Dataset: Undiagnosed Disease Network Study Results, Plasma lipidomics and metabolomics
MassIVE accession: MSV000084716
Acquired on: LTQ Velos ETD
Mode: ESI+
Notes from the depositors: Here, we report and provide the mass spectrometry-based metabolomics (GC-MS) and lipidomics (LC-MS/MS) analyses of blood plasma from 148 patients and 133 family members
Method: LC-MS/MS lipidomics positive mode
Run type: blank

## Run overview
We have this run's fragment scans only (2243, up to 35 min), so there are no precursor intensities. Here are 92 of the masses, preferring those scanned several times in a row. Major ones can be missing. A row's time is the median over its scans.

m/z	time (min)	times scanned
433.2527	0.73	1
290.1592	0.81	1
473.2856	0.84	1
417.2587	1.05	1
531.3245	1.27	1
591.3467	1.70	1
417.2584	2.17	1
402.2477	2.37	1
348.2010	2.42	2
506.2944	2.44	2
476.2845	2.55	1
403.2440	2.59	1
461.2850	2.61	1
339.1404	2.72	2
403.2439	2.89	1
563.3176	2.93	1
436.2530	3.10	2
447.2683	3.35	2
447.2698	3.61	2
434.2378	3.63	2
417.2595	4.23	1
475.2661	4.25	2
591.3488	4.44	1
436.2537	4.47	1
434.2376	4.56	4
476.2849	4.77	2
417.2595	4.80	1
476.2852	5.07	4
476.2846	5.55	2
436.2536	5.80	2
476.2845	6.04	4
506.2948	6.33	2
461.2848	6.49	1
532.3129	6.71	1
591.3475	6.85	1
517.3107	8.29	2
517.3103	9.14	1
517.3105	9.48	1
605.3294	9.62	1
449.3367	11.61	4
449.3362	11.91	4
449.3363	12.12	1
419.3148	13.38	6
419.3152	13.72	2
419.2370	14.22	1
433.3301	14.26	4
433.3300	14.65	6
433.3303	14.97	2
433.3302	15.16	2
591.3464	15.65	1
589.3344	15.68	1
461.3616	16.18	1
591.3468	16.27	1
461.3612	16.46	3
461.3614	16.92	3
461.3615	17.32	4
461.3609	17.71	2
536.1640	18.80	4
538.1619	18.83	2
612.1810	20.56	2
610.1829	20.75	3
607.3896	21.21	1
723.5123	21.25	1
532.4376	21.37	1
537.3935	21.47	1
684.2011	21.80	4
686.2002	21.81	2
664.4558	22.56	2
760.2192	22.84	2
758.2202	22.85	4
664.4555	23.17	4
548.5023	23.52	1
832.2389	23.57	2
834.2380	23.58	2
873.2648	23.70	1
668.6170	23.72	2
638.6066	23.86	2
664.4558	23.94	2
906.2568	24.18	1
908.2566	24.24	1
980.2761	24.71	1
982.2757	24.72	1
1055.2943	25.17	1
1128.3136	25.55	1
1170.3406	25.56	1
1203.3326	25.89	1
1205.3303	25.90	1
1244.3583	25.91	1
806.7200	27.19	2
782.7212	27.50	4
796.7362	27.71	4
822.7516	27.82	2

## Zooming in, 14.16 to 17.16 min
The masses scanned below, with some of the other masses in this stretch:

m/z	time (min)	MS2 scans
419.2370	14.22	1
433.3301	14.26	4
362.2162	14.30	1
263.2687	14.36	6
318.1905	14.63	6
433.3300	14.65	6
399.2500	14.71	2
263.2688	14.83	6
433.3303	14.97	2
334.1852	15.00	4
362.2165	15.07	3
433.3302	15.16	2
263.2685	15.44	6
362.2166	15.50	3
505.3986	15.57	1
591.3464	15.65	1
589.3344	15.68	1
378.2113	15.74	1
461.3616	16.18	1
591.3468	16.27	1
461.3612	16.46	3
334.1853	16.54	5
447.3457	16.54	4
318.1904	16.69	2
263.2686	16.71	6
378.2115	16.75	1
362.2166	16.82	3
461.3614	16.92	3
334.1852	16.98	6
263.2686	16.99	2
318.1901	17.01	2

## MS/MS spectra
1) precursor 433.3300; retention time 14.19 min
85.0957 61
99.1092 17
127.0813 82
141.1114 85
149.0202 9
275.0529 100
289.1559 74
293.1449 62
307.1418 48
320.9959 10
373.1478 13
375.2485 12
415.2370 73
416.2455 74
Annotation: Best ion formula, uncertain: C27H45O4+. This scan alone may not settle the call. Much of the strong signal is not assigned to this ion.

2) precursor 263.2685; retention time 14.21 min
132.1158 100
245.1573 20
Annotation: Best ion formula, uncertain: C14H35N2O2+. This scan alone may not settle the call.

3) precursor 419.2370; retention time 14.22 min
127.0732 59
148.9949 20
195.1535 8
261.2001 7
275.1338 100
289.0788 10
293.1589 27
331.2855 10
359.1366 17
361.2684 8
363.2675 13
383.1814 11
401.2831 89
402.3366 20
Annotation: Best ion formula, uncertain: C22H36NaO6+. This scan alone may not settle the call.

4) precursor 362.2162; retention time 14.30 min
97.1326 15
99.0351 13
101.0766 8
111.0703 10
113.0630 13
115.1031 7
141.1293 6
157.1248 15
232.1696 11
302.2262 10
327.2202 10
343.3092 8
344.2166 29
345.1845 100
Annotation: The ion is C17H32NO7+. This scan alone may not settle the call.

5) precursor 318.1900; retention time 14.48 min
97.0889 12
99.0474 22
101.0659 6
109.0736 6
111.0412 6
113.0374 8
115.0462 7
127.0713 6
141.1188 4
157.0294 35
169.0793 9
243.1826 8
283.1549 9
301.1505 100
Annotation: The ion is C15H28NO6+. This scan alone may not settle the call.

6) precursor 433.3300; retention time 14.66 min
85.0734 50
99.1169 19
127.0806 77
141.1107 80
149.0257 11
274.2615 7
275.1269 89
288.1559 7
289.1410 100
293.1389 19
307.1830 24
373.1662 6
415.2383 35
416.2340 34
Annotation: Best ion formula, uncertain: C27H45O4+. This scan alone may not settle the call. Much of the strong signal is not assigned to this ion.

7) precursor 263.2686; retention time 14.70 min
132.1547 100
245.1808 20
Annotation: Best ion formula, uncertain: C14H35N2O2+. This scan alone may not settle the call. Much of the strong signal is not assigned to this ion.

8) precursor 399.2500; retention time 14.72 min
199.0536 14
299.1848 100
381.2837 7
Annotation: The ion is C18H40O7P+. This scan alone may not settle the call.

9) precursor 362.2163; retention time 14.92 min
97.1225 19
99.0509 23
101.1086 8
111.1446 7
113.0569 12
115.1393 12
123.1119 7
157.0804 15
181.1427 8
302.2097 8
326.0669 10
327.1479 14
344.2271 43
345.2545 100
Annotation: The ion is C17H32NO7+. This scan alone may not settle the call.

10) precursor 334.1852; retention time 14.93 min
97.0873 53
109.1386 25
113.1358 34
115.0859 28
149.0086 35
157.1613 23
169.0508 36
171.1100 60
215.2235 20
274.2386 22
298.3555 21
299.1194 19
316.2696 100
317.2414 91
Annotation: Fragments with one fitting formula: 115.0859 C5H11N2O+.

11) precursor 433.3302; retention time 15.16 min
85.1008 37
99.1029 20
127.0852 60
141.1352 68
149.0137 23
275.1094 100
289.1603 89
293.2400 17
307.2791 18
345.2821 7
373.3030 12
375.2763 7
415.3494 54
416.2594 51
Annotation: Best ion formula, uncertain: C27H45O4+. This scan alone may not settle the call. Much of the strong signal is not assigned to this ion.

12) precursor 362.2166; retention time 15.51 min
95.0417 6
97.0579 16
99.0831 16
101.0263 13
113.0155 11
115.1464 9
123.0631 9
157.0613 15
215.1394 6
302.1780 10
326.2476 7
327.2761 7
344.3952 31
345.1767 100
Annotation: The ion is C17H32NO7+. This scan alone may not settle the call.

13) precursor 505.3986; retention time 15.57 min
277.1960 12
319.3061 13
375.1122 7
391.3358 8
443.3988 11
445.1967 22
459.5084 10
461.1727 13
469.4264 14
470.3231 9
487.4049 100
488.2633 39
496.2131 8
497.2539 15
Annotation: Best ion formula, uncertain: C30H53N2O4+. This scan alone may not settle the call.

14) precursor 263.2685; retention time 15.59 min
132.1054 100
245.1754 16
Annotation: Best ion formula, uncertain: C14H35N2O2+. This scan alone may not settle the call. Much of the strong signal is not assigned to this ion.

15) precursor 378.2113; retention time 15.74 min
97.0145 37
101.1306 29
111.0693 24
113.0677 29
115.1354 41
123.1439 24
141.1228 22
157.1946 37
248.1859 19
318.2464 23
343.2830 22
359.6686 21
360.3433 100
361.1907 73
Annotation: Fragments with one fitting formula: 157.1946 C11H25+.

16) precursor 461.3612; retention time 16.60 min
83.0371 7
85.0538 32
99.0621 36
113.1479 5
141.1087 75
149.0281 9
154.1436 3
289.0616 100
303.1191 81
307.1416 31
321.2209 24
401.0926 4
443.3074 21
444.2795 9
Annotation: Best ion formula, uncertain: C29H49O4+. This scan alone may not settle the call. Much of the strong signal is not assigned to this ion.

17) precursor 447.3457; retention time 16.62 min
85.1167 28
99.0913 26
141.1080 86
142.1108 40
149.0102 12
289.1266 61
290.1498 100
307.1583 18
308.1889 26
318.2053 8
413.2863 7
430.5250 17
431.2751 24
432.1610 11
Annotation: Best ion formula, uncertain: C28H47O4+. This scan alone may not settle the call. Much of the strong signal is not assigned to this ion.

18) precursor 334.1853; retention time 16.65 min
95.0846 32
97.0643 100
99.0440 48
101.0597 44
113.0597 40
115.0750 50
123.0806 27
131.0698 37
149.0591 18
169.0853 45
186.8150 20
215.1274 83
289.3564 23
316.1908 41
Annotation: Best ion formula, uncertain: C15H28NO7+. The call may need more than this one scan. Confidence 0.82.
Fragment ions:
m/z 215.1274 C11H19O4+ (C4H9NO3 lost)
m/z 169.0853 C9H13O3+ (C6H15NO4 lost)
m/z 149.0591 C9H9O2+
m/z 131.0698 C6H11O3+
m/z 123.0806 C8H11O+
m/z 115.0750 C6H11O2+
m/z 113.0597 C6H9O2+
m/z 101.0597 C5H9O2+
m/z 99.0440 C5H7O2+
m/z 97.0643 C6H9O+
m/z 95.0846 C7H11+

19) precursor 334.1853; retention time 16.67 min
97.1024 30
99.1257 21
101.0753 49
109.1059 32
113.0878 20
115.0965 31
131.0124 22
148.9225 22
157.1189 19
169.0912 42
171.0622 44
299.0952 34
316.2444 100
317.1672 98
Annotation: Fragments with one fitting formula: 115.0965 C4H11N4+.

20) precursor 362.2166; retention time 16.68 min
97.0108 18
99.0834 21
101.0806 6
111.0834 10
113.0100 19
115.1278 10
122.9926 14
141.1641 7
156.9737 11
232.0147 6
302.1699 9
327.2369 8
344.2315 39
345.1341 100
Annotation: The ion is C17H32NO7+. This scan alone may not settle the call.

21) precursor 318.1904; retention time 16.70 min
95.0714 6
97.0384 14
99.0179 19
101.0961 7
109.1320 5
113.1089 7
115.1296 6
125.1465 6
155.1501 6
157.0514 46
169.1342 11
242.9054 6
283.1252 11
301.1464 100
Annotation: The ion is C15H28NO6+. This scan alone may not settle the call.

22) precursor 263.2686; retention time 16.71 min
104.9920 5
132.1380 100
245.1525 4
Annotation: Best ion formula, uncertain: C14H35N2O2+. Confidence 0.74.
Fragment ions:
m/z 132.1380 C7H18NO+ (C7H17NO lost)

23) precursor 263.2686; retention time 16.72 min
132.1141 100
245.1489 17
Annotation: Best ion formula, uncertain: C14H35N2O2+. This scan alone may not settle the call. Confidence 0.73.

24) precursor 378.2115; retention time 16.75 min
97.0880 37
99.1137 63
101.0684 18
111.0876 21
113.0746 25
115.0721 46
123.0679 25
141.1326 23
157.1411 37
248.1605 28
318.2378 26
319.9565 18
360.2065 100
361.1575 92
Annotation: No confident match or formula.

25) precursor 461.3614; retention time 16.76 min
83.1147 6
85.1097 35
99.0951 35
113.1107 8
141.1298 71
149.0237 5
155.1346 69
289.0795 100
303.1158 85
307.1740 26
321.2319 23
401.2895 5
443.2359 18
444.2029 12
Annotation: Best ion formula, uncertain: C29H49O4+. This scan alone may not settle the call. Much of the strong signal is not assigned to this ion.

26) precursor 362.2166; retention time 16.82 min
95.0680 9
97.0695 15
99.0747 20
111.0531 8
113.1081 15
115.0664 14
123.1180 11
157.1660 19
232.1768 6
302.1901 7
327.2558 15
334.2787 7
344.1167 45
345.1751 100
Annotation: The ion is C17H32NO7+. This scan alone may not settle the call.

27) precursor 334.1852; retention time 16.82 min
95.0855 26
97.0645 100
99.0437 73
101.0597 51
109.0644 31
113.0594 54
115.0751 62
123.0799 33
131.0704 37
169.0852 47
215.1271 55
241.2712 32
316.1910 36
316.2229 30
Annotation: Best ion formula, uncertain: C15H28NO7+. The call may need more than this one scan. Confidence 0.82.
Fragment ions:
m/z 215.1271 C11H19O4+ (C4H9NO3 lost)
m/z 169.0852 C9H13O3+ (C6H15NO4 lost)
m/z 131.0704 C6H11O3+
m/z 123.0799 C8H11O+
m/z 115.0751 C6H11O2+
m/z 113.0594 C6H9O2+
m/z 109.0644 C7H9O+
m/z 101.0597 C5H9O2+
m/z 99.0437 C5H7O2+
m/z 97.0645 C6H9O+
m/z 95.0855 C7H11+

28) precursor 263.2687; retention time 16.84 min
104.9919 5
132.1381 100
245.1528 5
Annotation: Best ion formula, uncertain: C14H35N2O2+. Confidence 0.74.
Fragment ions:
m/z 132.1381 C7H18NO+ (C7H17NO lost)

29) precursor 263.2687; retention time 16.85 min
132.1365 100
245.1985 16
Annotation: Best ion formula, uncertain: C14H35N2O2+. This scan alone may not settle the call. Much of the strong signal is not assigned to this ion.

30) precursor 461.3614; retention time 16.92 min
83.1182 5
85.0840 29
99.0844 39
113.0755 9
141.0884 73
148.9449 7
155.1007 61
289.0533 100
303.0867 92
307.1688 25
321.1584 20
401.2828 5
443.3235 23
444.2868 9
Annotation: Best ion formula, uncertain: C29H49O4+. This scan alone may not settle the call. Much of the strong signal is not assigned to this ion.

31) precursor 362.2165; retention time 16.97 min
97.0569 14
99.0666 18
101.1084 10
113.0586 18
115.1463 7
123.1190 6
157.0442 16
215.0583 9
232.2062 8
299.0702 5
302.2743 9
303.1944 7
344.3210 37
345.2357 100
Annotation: The ion is C17H32NO7+. This scan alone may not settle the call.

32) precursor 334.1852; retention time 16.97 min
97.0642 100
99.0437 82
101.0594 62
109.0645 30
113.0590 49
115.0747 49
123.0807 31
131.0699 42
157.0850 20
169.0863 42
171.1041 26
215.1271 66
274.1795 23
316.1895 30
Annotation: Best ion formula, uncertain: C15H28NO7+. The call may need more than this one scan. Confidence 0.82.
Fragment ions:
m/z 215.1271 C11H19O4+ (C4H9NO3 lost)
m/z 171.1041 C12H13N+•
m/z 169.0863 C9H13O3+ (C6H15NO4 lost)
m/z 157.0850 C8H13O3+ (C7H15NO4 lost)
m/z 131.0699 C6H11O3+
m/z 123.0807 C8H11O+
m/z 115.0747 C6H11O2+
m/z 113.0590 C6H9O2+
m/z 109.0645 C7H9O+
m/z 101.0594 C5H9O2+
m/z 99.0437 C5H7O2+
m/z 97.0642 C6H9O+

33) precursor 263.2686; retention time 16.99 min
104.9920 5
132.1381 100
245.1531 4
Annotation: Best ion formula, uncertain: C14H35N2O2+. Confidence 0.74.
Fragment ions:
m/z 132.1381 C7H18NO+ (C7H17NO lost)

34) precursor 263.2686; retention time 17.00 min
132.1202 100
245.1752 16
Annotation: Best ion formula, uncertain: C14H35N2O2+. This scan alone may not settle the call. Much of the strong signal is not assigned to this ion.

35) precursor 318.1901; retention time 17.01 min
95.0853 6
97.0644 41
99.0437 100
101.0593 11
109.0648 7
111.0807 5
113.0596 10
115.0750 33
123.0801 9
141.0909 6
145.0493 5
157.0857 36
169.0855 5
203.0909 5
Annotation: Ion C15H28NO6+, likely [M+NH4]+ of C15H24O6; structure open. Confidence 0.87.
Candidates for C15H24O6 [M+NH4]+, with the chance of each:
CC=COC1C(C2COC(C)(C)O2)OC2OC(C)(C)OC21: 0.11
other: 0.89
Fragment ions:
m/z 203.0909 C9H15O5+ (C6H13NO lost)
m/z 169.0855 C9H13O3+ (C6H15NO3 lost)
m/z 157.0857 C8H13O3+ (C7H15NO3 lost)
m/z 145.0493 C6H9O4+ (C9H19NO2 lost)
m/z 141.0909 C8H13O2+ (C7H15NO4 lost)
m/z 123.0801 C8H11O+ (C7H17NO5 lost)
m/z 115.0750 C6H11O2+
m/z 113.0596 C6H9O2+
m/z 111.0807 C7H11O+
m/z 109.0648 C7H9O+
m/z 101.0593 C5H9O2+
m/z 99.0437 C5H7O2+
m/z 97.0644 C6H9O+
m/z 95.0853 C7H11+

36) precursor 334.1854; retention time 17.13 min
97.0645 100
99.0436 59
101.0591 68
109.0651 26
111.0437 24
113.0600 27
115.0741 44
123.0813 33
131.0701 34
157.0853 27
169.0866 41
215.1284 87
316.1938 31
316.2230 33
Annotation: Best ion formula, uncertain: C15H28NO7+. The call may need more than this one scan. Confidence 0.82.
Fragment ions:
m/z 215.1284 C11H19O4+ (C4H9NO3 lost)
m/z 169.0866 C9H13O3+ (C6H15NO4 lost)
m/z 157.0853 C8H13O3+ (C7H15NO4 lost)
m/z 131.0701 C6H11O3+
m/z 123.0813 C8H11O+
m/z 115.0741 C6H11O2+
m/z 113.0600 C6H9O2+
m/z 111.0437 C6H7O2+
m/z 109.0651 C7H9O+
m/z 101.0591 C5H9O2+
m/z 99.0436 C5H7O2+
m/z 97.0645 C6H9O+

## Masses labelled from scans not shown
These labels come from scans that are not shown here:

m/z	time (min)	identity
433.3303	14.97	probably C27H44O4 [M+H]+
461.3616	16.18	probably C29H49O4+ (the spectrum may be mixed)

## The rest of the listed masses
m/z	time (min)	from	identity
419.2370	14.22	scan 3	tentatively C22H36NaO6+
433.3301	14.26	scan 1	tentatively C27H45O4+ (the spectrum may be mixed)
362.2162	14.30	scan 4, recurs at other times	probably C17H32NO7+ (perhaps background, or a peak's tail)
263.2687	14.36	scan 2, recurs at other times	tentatively C14H35N2O2+ (perhaps background, or a peak's tail)
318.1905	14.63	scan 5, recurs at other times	probably C15H28NO6+ (perhaps background, or a peak's tail)
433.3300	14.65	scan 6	tentatively C27H45O4+ (the spectrum may be mixed)
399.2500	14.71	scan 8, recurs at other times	probably C18H40O7P+ (perhaps background, or a peak's tail)
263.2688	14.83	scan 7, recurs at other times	tentatively C14H35N2O2+ (the spectrum may be mixed) (perhaps background, or a peak's tail)
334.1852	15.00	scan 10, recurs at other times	no label (perhaps background, or a peak's tail)
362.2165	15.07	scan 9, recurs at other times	probably C17H32NO7+ (perhaps background, or a peak's tail)
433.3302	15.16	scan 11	tentatively C27H45O4+ (the spectrum may be mixed)
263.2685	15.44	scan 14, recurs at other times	tentatively C14H35N2O2+ (the spectrum may be mixed) (perhaps background, or a peak's tail)
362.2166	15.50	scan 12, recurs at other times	probably C17H32NO7+ (perhaps background, or a peak's tail)
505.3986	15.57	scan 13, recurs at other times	tentatively C30H53N2O4+ (perhaps background, or a peak's tail)
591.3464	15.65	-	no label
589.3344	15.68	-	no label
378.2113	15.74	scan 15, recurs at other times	no label (perhaps background, or a peak's tail)
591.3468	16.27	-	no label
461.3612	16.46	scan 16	tentatively C29H49O4+ (the spectrum may be mixed)
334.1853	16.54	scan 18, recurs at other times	tentatively C15H28NO7+ (perhaps background, or a peak's tail)
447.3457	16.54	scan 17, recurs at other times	tentatively C28H47O4+ (the spectrum may be mixed) (perhaps background, or a peak's tail)
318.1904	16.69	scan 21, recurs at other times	probably C15H28NO6+ (perhaps background, or a peak's tail)
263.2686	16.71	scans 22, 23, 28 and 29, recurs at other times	tentatively C14H35N2O2+ (perhaps background, or a peak's tail)
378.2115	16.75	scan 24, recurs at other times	no label (perhaps background, or a peak's tail)
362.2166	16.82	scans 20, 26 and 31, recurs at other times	probably C17H32NO7+ (perhaps background, or a peak's tail)
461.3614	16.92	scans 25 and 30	tentatively C29H49O4+ (the spectrum may be mixed)
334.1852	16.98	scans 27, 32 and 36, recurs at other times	tentatively C15H28NO7+ (perhaps background, or a peak's tail)
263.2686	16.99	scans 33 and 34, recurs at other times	tentatively C14H35N2O2+ (perhaps background, or a peak's tail)
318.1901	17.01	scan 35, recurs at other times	probably C15H24O6 [M+NH4]+ (perhaps background, or a peak's tail)